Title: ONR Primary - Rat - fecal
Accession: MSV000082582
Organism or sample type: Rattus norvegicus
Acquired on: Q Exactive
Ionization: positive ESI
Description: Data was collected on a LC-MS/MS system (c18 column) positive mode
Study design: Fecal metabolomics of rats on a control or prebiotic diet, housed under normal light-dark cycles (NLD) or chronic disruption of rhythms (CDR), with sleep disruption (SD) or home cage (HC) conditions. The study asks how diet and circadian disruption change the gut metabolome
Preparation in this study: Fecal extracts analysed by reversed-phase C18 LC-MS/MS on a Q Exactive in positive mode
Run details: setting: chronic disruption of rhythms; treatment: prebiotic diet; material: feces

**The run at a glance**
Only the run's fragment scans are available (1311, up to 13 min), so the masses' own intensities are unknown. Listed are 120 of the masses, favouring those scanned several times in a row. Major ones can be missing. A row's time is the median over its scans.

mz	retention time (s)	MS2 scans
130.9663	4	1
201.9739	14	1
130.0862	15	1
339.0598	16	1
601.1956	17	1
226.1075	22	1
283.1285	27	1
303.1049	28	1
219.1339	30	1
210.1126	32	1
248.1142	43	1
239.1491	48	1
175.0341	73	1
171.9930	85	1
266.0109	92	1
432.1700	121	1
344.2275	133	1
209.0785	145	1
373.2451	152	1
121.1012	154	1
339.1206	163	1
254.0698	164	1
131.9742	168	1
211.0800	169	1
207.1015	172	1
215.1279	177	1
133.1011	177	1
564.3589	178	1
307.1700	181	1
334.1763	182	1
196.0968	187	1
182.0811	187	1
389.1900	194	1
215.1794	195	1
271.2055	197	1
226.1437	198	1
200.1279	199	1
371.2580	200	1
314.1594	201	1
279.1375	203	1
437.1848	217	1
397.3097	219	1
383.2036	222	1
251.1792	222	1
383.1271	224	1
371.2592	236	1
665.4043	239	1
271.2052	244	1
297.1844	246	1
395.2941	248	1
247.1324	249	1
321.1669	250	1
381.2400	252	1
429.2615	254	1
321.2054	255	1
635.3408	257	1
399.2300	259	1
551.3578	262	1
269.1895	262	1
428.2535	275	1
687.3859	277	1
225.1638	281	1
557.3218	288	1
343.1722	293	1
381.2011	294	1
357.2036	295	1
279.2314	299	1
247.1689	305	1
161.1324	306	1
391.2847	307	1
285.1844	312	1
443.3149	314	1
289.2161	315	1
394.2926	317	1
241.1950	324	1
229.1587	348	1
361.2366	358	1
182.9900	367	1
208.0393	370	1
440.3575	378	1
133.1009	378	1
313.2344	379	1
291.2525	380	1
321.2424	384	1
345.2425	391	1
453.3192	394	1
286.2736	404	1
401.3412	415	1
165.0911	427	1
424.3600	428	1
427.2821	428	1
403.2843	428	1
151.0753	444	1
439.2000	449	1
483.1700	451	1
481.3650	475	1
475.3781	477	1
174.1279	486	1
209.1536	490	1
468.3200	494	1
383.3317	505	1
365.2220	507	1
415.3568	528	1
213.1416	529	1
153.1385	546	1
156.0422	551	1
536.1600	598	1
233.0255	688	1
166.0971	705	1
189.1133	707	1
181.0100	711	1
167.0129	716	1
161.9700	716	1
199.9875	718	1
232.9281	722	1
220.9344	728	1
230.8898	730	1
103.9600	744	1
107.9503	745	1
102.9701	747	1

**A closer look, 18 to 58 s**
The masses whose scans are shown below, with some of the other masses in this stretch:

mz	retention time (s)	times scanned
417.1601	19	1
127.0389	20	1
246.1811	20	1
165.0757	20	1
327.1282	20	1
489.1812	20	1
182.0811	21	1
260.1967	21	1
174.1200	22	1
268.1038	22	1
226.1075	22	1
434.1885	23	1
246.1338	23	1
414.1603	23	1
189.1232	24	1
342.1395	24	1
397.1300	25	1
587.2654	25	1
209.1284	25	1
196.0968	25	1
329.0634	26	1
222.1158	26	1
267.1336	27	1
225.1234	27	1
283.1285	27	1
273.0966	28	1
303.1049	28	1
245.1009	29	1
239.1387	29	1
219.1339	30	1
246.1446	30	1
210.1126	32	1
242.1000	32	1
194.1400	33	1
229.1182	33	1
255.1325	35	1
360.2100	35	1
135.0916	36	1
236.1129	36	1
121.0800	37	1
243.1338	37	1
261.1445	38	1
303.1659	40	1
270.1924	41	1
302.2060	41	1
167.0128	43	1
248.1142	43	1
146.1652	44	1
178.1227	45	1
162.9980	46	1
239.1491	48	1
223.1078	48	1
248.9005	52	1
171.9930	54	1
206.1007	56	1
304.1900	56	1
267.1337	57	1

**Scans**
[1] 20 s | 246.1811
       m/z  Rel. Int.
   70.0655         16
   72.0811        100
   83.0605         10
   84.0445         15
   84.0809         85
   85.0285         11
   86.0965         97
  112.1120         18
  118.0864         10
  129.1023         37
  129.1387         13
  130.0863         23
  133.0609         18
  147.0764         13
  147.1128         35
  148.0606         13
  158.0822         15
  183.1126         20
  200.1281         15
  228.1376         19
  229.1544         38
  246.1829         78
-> Likely formula C11H23N3O3 ([M+H]+, ion C11H24N3O3+). Class: Carboxylic acids and derivatives.
Peak assignments:
70.0655 C4H8N+
72.0811 C4H10N+
83.0605 C4H7N2+
84.0445 C4H6NO+
84.0809 C5H10N+
85.0285 C4H5O2+
86.0965 C5H12N+
112.1120 C7H14N+
118.0864 C5H12NO2+
129.1023 C6H13N2O+
129.1387 C7H17N2+
130.0863 C6H12NO2+
133.0609 C4H9N2O3+
147.0764 C5H11N2O3+ (C6H13N lost)
147.1128 C6H15N2O2+ (C5H9NO lost)
158.0822 C7H12NO3+ (C4H12N2 lost)
183.1126 C9H15N2O2+
200.1281 C10H18NO3+ (CH6N2 lost)
229.1544 C11H21N2O3+ (NH3 lost)
246.1829 C11H24N3O3+ (precursor)
Ranked candidates for C11H23N3O3 [M+H]+:
N8-succinylspermidine, NCCCNCCCCNC(=O)CCC(=O)O, p=45%
none of these, p=55%

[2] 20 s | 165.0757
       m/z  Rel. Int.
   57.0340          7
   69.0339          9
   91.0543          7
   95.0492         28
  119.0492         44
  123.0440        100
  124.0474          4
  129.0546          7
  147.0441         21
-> Likely formula C6H12O5 ([M+H]+, ion C6H13O5+). Much of the strong signal is not assigned to this ion.

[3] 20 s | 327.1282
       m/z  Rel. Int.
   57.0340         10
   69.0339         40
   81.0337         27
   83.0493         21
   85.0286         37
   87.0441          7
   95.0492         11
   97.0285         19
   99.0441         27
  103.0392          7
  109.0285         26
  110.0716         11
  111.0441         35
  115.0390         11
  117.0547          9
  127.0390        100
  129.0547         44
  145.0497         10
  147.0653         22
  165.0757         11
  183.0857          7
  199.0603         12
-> The ion is C12H23O10+. Class: Fatty Acyls.
Peak assignments:
57.0340 C3H5O+
69.0339 C4H5O+
81.0337 C5H5O+
83.0493 C5H7O+
85.0286 C4H5O2+
87.0441 C4H7O2+
95.0492 C6H7O+
97.0285 C5H5O2+
99.0441 C5H7O2+
103.0392 C4H7O3+
109.0285 C6H5O2+
111.0441 C6H7O2+
115.0390 C5H7O3+
117.0547 C5H9O3+
127.0390 C6H7O3+
129.0547 C6H9O3+
145.0497 C6H9O4+
147.0653 C6H11O4+
165.0757 C6H13O5+
183.0857 C6H15O6+
199.0603 C9H11O5+
Ranked candidates for C12H24O11 [M+H-H2O]+:
maltitol, OCC(O)C(O)C(OC1OC(CO)C(O)C(O)C1O)C(O)CO, p=28%
alpha-Galf-(1->2)-Gal-OH, OCC(O)C(O)C(O)C(CO)OC1OC(C(O)CO)C(O)C1O, p=3%
none of these, p=69%

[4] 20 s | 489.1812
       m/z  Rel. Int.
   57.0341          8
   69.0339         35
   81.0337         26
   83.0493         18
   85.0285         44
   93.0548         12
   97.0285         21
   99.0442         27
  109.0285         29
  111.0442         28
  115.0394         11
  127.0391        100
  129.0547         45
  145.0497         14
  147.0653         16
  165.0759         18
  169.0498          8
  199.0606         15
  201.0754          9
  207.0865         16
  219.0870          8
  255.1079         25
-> Likely formula C18H32O15 ([M+H]+, ion C18H33O15+).
Peak assignments:
57.0341 C3H5O+
69.0339 C4H5O+
81.0337 C5H5O+
83.0493 C5H7O+
85.0285 C4H5O2+
93.0548 C3H9O3+
97.0285 C5H5O2+
99.0442 C5H7O2+
109.0285 C6H5O2+
111.0442 C6H7O2+
115.0394 C5H7O3+
127.0391 C6H7O3+
129.0547 C6H9O3+
145.0497 C6H9O4+
147.0653 C6H11O4+
165.0759 C6H13O5+
169.0498 C8H9O4+
199.0606 C9H11O5+
201.0754 C9H13O5+
207.0865 C8H15O6+
219.0870 C9H15O6+
255.1079 C9H19O8+

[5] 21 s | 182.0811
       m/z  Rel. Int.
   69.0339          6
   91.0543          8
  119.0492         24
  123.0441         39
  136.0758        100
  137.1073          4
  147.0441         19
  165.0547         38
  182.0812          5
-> [M+H]+ of Tyrosine (C9H11NO3); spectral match. NC(Cc1ccc(O)cc1)C(=O)O. Class: Carboxylic acids and derivatives.
Peak assignments:
91.0543 C7H7+ (C2H5NO3 lost)
119.0492 C8H7O+ (CH5NO2 lost)
123.0441 C7H7O2+ (C2H5NO lost)
136.0758 C8H10NO+ (CH2O2 lost)
147.0441 C9H7O2+ (H2O + NH3 lost)
165.0547 C9H9O3+ (NH3 lost)
182.0812 C9H12NO3+ (precursor)

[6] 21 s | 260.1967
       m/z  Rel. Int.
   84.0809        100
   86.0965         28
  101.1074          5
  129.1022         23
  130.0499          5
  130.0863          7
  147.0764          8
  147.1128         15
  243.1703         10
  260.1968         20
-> H-Lys-Leu-OH, CC(C)CC(NC(=O)C(N)CCCCN)C(=O)O or a close isomer (C12H25N3O3, [M+H]+). Class: Carboxylic acids and derivatives.
Peak assignments:
84.0809 C5H10N+
86.0965 C5H12N+
101.1074 C5H13N2+
129.1022 C6H13N2O+
130.0499 C5H8NO3+
130.0863 C6H12NO2+
147.0764 C5H11N2O3+
147.1128 C6H15N2O2+
243.1703 C12H23N2O3+ (NH3 lost)
260.1968 C12H26N3O3+ (precursor)
Ranked candidates for C12H25N3O3 [M+H]+:
H-Lys-Leu-OH, CC(C)CC(NC(=O)C(N)CCCCN)C(=O)O, p=40%
Lysyl-Isoleucine, CCC(C)C(NC(=O)C(N)CCCCN)C(=O)O, p=4%
none of these, p=56%

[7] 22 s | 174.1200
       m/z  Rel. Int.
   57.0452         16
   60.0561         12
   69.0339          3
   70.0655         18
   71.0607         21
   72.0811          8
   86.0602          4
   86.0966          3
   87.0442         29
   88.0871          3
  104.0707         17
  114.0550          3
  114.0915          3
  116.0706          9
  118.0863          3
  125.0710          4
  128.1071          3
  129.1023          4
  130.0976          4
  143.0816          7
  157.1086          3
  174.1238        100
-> Unassigned.

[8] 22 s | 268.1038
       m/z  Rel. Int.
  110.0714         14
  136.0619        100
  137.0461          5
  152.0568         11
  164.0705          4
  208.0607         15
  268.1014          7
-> Likely Adenosine, Nc1ncnc2c1ncn2C1OC(CO)C(O)C1O (C10H13N5O4, [M+H]+). Class: Purine nucleosides.
Peak assignments:
110.0714 C5H8N3+
136.0619 C5H6N5+ protonated adenine
137.0461 C5H5N4O+
152.0568 C5H6N5O+
268.1014 C10H14N5O4+ (precursor)
Ranked candidates for C10H13N5O4 [M+H]+:
Adenosine, Nc1ncnc2c1ncn2C1OC(CO)C(O)C1O, p=72%
none of these, p=28%

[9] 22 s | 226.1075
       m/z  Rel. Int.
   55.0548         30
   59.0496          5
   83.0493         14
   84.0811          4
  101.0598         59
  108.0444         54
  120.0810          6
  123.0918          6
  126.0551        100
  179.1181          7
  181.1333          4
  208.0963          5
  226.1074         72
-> Likely formula C11H15NO4 ([M+H]+, ion C11H16NO4+).
Peak assignments:
55.0548 C4H7+
59.0496 C3H7O+
83.0493 C5H7O+
84.0811 C5H10N+
101.0598 C5H9O2+
108.0444 C6H6NO+
120.0810 C8H10N+
126.0551 C6H8NO2+
208.0963 C11H14NO3+ (H2O lost)
226.1074 C11H16NO4+ (precursor)
Ranked candidates for C11H15NO4 [M+H]+:
5-(3-hydroxy-2-methyl-4-oxo-1-pyridinyl)pentanoic acid, Cc1c(O)c(=O)ccn1CCCCC(=O)O, p=24%
none of these, p=76%

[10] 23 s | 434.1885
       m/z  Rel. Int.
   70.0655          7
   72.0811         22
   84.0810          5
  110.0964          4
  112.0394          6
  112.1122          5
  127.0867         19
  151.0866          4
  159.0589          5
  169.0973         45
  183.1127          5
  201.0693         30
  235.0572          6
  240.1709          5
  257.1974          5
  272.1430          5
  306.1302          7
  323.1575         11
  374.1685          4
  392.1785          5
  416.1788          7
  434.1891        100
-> Likely formula C17H31N5O4S2 ([M+H]+, ion C17H32N5O4S2+). Class: Carboxylic acids and derivatives.
Peak assignments:
70.0655 C4H8N+
72.0811 C4H10N+
84.0810 C5H10N+
110.0964 C7H12N+
112.0394 C5H6NO2+
112.1122 C7H14N+
127.0867 C6H11N2O+
151.0866 C8H11N2O+
159.0589 C6H11N2OS+
169.0973 C8H13N2O2+
183.1127 C9H15N2O2+
240.1709 C12H22N3O2+
257.1974 C12H25N4O2+
272.1430 C12H22N3O2S+
306.1302 C12H24N3O2S2+
323.1575 C12H27N4O2S2+
374.1685 C15H28N5O2S2+ (C2H4O2 lost)
392.1785 C15H30N5O3S2+ (C2H2O lost)
416.1788 C17H30N5O3S2+ (H2O lost)
434.1891 C17H32N5O4S2+ (precursor)

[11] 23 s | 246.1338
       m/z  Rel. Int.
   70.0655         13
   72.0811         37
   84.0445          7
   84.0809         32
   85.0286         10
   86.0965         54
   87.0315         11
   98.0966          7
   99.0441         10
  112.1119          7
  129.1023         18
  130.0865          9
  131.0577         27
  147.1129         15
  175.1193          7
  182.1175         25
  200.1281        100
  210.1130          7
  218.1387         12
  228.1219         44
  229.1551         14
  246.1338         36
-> The ion is C11H20NO5+. Class: Carboxylic acids and derivatives.
Peak assignments:
70.0655 C4H8N+
72.0811 C4H10N+
84.0445 C4H6NO+
84.0809 C5H10N+
85.0286 C4H5O2+
86.0965 C5H12N+
98.0966 C6H12N+
99.0441 C5H7O2+
112.1119 C7H14N+
130.0865 C6H12NO2+
182.1175 C10H16NO2+ (CH2O2 + H2O lost)
200.1281 C10H18NO3+ (CH2O2 lost)
210.1130 C11H16NO3+ (2 H2O lost)
218.1387 C10H20NO4+ (CO lost)
246.1338 C11H20NO5+ (precursor)

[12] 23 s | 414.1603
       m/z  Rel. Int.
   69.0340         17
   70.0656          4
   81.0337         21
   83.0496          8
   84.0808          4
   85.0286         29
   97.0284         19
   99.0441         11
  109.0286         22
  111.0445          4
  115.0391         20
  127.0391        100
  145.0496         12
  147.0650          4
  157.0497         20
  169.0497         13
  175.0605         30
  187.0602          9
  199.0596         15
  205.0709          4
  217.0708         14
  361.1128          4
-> Likely formula C15H24O12 ([M+NH4]+, ion C15H28NO12+).
Peak assignments:
69.0340 C4H5O+
81.0337 C5H5O+
83.0496 C5H7O+
85.0286 C4H5O2+
97.0284 C5H5O2+
99.0441 C5H7O2+
109.0286 C6H5O2+
111.0445 C6H7O2+
115.0391 C5H7O3+
127.0391 C6H7O3+
145.0496 C6H9O4+
147.0650 C6H11O4+
157.0497 C7H9O4+
169.0497 C8H9O4+
175.0605 C7H11O5+
187.0602 C8H11O5+
199.0596 C9H11O5+
205.0709 C8H13O6+
217.0708 C9H13O6+
361.1128 C15H21O10+ (2 H2O + NH3 lost)

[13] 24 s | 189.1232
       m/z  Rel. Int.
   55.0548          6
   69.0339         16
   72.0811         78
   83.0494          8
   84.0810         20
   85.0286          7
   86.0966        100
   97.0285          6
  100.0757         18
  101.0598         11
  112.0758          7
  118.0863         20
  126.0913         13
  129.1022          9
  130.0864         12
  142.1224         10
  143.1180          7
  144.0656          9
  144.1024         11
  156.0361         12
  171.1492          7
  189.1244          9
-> The ion is C8H17N2O3+. Possibly formed in the source.
Peak assignments:
55.0548 C4H7+
69.0339 C4H5O+
72.0811 C4H10N+
83.0494 C5H7O+
84.0810 C5H10N+
85.0286 C4H5O2+
86.0966 C5H12N+
97.0285 C5H5O2+
100.0757 C5H10NO+ (C3H7NO2 lost)
101.0598 C5H9O2+ (C3H8N2O lost)
112.0758 C6H10NO+ (C2H7NO2 lost)
118.0863 C5H12NO2+ (C3H5NO lost)
126.0913 C7H12NO+ (CH5NO2 lost)
129.1022 C6H13N2O+ (C2H4O2 lost)
130.0864 C6H12NO2+ (C2H5NO lost)
143.1180 C7H15N2O+ (CH2O2 lost)
144.0656 C6H10NO3+ (C2H7N lost)
144.1024 C7H14NO2+ (CH3NO lost)
189.1244 C8H17N2O3+ (precursor)

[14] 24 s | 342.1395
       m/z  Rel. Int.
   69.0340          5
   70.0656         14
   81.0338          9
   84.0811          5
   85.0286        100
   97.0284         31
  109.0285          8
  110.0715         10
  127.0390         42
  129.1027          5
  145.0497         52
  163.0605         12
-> Likely formula C12H20O10 ([M+NH4]+, ion C12H24NO10+).
Peak assignments:
69.0340 C4H5O+
81.0338 C5H5O+
85.0286 C4H5O2+
97.0284 C5H5O2+
109.0285 C6H5O2+
127.0390 C6H7O3+
145.0497 C6H9O4+
163.0605 C6H11O5+
Ranked candidates for C12H20O10 [M+NH4]+:
bis-fructose 2',1:2,1'-dianhydride, OCC1OC2(COC3(CO2)OC(CO)C(O)C3O)C(O)C1O, p=11%
OCC1OC(O)C(O)C(O)C1OC1OC2COC(C2O)C1O, p=10%
OCC1OC2OCC3(OCC(O)C(O)C3O)OC2C(O)C1O, p=10%
OCC1OC2OC3C(OC(CO)C(O)C3O)OC2C(O)C1O, p=10%
OCC1OC2OCC3(OC(CO)C(O)C3O)OC2C(O)C1O, p=9%
none of these, p=50%

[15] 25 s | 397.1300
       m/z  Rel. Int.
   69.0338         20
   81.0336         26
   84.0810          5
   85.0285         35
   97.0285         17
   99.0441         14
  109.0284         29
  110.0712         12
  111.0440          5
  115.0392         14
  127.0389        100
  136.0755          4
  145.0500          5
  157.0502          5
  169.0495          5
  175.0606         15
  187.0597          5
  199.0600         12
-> Ranked ion formulas (unconfirmed): C15H21N6O5S+ 0.09. Fragments with one fitting formula: 127.0389 C6H7O3+, 115.0392 C5H7O3+, 110.0712 C5H8N3+, 109.0284 C6H5O2+, 99.0441 C5H7O2+, 97.0285 C5H5O2+, 85.0285 C4H5O2+, 81.0336 C5H5O+, 69.0338 C4H5O+.

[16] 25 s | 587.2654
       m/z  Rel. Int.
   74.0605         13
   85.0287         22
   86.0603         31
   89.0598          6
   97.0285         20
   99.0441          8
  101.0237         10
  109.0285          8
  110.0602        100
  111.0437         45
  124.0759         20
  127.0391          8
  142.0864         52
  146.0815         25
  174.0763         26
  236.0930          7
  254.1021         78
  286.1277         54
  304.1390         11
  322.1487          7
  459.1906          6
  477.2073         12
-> Ranked ion formulas (unconfirmed): C23H43N2O15+ 0.39. Fragments with one fitting formula: 146.0815 C6H12NO3+, 142.0864 C7H12NO2+, 127.0391 C6H7O3+, 124.0759 C7H10NO+, 110.0602 C6H8NO+, 109.0285 C6H5O2+, 101.0237 C4H5O3+, 99.0441 C5H7O2+, 97.0285 C5H5O2+, 89.0598 C4H9O2+, 86.0603 C4H8NO+, 85.0287 C4H5O2+, 74.0605 C3H8NO+.

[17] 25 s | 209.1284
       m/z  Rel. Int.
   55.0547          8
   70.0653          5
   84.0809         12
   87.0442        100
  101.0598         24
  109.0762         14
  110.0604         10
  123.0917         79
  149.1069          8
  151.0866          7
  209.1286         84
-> The ion is C11H17N2O2+.
Peak assignments:
55.0547 C4H7+
70.0653 C4H8N+
84.0809 C5H10N+
87.0442 C4H7O2+
101.0598 C5H9O2+
109.0762 C6H9N2+
110.0604 C6H8NO+ (C5H9NO lost)
123.0917 C7H11N2+ (C4H6O2 lost)
149.1069 C9H13N2+ (C2H4O2 lost)
151.0866 C8H11N2O+ (C3H6O lost)
209.1286 C11H17N2O2+ (precursor)

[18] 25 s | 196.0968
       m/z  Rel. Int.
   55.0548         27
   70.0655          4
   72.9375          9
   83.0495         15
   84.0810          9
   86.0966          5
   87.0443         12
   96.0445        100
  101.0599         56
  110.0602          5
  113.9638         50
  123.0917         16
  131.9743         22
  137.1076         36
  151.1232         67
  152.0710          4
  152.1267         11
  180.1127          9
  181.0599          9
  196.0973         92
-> Tentative composition C10H14NO3+.
Peak assignments:
55.0548 C4H7+
70.0655 C4H8N+
83.0495 C5H7O+
84.0810 C5H10N+
87.0443 C4H7O2+
96.0445 C5H6NO+
101.0599 C5H9O2+ (C5H5NO lost)
110.0602 C6H8NO+ (C4H6O2 lost)
152.0710 C8H10NO2+ (C2H4O lost)
196.0973 C10H14NO3+ (precursor)
Ranked candidates for C10H13NO3 [M+H]+:
5-(4-oxo-1-pyridinyl)pentanoic acid, O=C(O)CCCCn1ccc(=O)cc1, p=11%
none of these, p=89%

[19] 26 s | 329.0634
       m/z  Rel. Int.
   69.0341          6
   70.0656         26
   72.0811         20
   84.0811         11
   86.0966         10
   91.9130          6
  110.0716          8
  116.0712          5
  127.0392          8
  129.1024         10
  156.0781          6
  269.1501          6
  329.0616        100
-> Fragments with one fitting formula: 129.1024 C6H13N2O+, 127.0392 C6H7O3+, 116.0712 C5H10NO2+, 86.0966 C5H12N+, 84.0811 C5H10N+, 72.0811 C4H10N+, 70.0656 C4H8N+, 69.0341 C4H5O+.

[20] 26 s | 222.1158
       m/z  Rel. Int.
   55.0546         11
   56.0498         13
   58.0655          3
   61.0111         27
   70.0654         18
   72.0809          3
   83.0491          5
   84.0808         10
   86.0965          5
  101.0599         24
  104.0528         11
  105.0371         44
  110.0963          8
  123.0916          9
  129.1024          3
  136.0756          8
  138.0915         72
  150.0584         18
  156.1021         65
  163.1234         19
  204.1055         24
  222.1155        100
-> Likely formula C9H19NO3S ([M+H]+, ion C9H20NO3S+).
Peak assignments:
55.0546 C4H7+
56.0498 C3H6N+
58.0655 C3H8N+
61.0111 C2H5S+
70.0654 C4H8N+
72.0809 C4H10N+
83.0491 C5H7O+
84.0808 C5H10N+
86.0965 C5H12N+
101.0599 C5H9O2+
104.0528 C4H10NS+
105.0371 C4H9OS+
110.0963 C7H12N+
136.0756 C8H10NO+
138.0915 C8H12NO+
150.0584 C5H12NO2S+ (C4H8O lost)
156.1021 C8H14NO2+
204.1055 C9H18NO2S+ (H2O lost)
222.1155 C9H20NO3S+ (precursor)

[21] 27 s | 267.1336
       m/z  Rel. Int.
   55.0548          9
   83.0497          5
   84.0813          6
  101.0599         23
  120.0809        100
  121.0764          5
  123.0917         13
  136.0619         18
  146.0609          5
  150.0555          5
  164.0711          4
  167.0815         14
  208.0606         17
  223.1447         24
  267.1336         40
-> Tentative composition C13H19N2O4+. Another ion of the same compound would help confirm this.
Peak assignments:
55.0548 C4H7+
83.0497 C5H7O+
84.0813 C5H10N+
101.0599 C5H9O2+
120.0809 C8H10N+
121.0764 C7H9N2+
123.0917 C7H11N2+
146.0609 C9H8NO+
150.0555 C8H8NO2+
164.0711 C9H10NO2+
167.0815 C8H11N2O2+
208.0606 C10H10NO4+ (C3H9N lost)
223.1447 C12H19N2O2+ (CO2 lost)
267.1336 C13H19N2O4+ (precursor)

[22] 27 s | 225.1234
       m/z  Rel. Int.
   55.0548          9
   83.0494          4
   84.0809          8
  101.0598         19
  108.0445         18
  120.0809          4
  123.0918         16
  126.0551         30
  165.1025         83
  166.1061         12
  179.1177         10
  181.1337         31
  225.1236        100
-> The ion is C11H17N2O3+.
Peak assignments:
55.0548 C4H7+
83.0494 C5H7O+
84.0809 C5H10N+
101.0598 C5H9O2+
108.0445 C6H6NO+
120.0809 C8H10N+
123.0918 C7H11N2+
126.0551 C6H8NO2+ (C5H9NO lost)
165.1025 C9H13N2O+ (C2H4O2 lost)
179.1177 C10H15N2O+ (CH2O2 lost)
181.1337 C10H17N2O+ (CO2 lost)
225.1236 C11H17N2O3+ (precursor)

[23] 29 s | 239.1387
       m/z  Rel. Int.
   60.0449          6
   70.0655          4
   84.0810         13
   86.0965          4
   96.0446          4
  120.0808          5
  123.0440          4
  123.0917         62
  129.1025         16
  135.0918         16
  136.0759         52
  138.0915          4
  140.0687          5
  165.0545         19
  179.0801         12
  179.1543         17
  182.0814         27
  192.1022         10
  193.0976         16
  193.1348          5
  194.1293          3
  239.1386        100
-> Likely formula C12H18N2O3 ([M+H]+, ion C12H19N2O3+).
Peak assignments:
60.0449 C2H6NO+
70.0655 C4H8N+
84.0810 C5H10N+
86.0965 C5H12N+
96.0446 C5H6NO+
120.0808 C8H10N+
123.0440 C7H7O2+
123.0917 C7H11N2+
129.1025 C6H13N2O+
135.0918 C8H11N2+
136.0759 C8H10NO+
138.0915 C8H12NO+
165.0545 C9H9O3+ (C3H10N2 lost)
182.0814 C9H12NO3+ (C3H7N lost)
192.1022 C11H14NO2+ (CH5NO lost)
193.0976 C10H13N2O2+ (C2H6O lost)
239.1386 C12H19N2O3+ (precursor)
Ranked candidates for C12H18N2O3 [M+H]+:
NCCCNC(Cc1ccc(O)cc1)C(=O)O, p=37%
none of these, p=63%

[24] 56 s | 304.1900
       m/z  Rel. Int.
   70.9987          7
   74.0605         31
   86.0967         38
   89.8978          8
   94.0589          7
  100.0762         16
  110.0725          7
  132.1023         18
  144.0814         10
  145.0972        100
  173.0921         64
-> Fragments with one fitting formula: 144.0814 C10H10N+, 132.1023 C6H14NO2+, 100.0762 C5H10NO+, 86.0967 C5H12N+, 74.0605 C3H8NO+.

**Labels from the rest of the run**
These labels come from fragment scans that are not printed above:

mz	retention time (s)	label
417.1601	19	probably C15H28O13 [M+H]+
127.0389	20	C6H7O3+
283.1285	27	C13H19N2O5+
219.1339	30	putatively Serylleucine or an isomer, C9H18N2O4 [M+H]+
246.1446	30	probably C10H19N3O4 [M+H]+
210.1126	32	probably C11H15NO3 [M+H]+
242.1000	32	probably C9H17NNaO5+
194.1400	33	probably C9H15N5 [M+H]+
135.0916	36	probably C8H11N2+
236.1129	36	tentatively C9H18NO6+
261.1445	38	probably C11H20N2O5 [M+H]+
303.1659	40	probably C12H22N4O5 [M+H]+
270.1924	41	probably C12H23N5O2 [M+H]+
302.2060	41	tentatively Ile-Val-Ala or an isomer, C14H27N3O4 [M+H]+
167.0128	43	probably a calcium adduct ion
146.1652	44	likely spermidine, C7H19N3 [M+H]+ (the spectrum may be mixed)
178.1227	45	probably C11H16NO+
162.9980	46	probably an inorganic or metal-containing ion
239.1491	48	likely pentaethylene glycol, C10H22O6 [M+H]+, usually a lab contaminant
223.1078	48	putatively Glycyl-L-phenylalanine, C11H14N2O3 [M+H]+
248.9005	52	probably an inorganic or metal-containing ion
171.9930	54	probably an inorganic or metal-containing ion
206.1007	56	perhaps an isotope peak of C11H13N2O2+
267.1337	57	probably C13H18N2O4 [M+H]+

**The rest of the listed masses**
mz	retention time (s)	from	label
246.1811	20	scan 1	probably C11H23N3O3 [M+H]+
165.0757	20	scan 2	probably C6H12O5 [M+H]+ (the spectrum may be mixed)
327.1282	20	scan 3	C12H23O10+
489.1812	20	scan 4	probably C18H32O15 [M+H]+
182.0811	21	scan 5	putatively Tyrosine, C9H11NO3 [M+H]+
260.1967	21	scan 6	H-Lys-Leu-OH or an isomer, C12H25N3O3 [M+H]+
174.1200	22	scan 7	unknown
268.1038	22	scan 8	likely Adenosine, C10H13N5O4 [M+H]+
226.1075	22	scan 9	probably C11H15NO4 [M+H]+
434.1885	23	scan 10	probably C17H31N5O4S2 [M+H]+
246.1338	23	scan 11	C11H20NO5+
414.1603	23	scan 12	probably C15H24O12 [M+NH4]+
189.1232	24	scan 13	C8H17N2O3+
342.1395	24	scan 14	probably C12H20O10 [M+NH4]+
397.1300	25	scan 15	unknown
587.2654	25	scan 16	unknown
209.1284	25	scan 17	C11H17N2O2+
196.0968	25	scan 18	tentatively C10H14NO3+
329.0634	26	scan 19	unknown
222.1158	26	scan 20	probably C9H19NO3S [M+H]+
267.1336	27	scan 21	tentatively C13H19N2O4+
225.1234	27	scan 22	C11H17N2O3+
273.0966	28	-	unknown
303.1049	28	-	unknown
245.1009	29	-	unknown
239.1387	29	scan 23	probably C12H18N2O3 [M+H]+
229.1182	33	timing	probably [M+H-NH3]+ of the molecule that gives 246.1446 (C10H19N3O4)
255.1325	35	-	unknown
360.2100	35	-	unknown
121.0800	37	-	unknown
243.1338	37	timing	probably [M+H-H2O]+ of the molecule that gives 261.1445 (C11H20N2O5)
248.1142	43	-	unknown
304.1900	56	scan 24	unknown

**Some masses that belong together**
- At 30 s, 2 masses probably come from one molecule, C10H19N3O4: 246.1446 [M+H]+ and 229.1182 [M+H-NH3]+.
- At 38 s, 2 masses probably come from one molecule, C11H20N2O5: 261.1445 [M+H]+ and 243.1338 [M+H-H2O]+.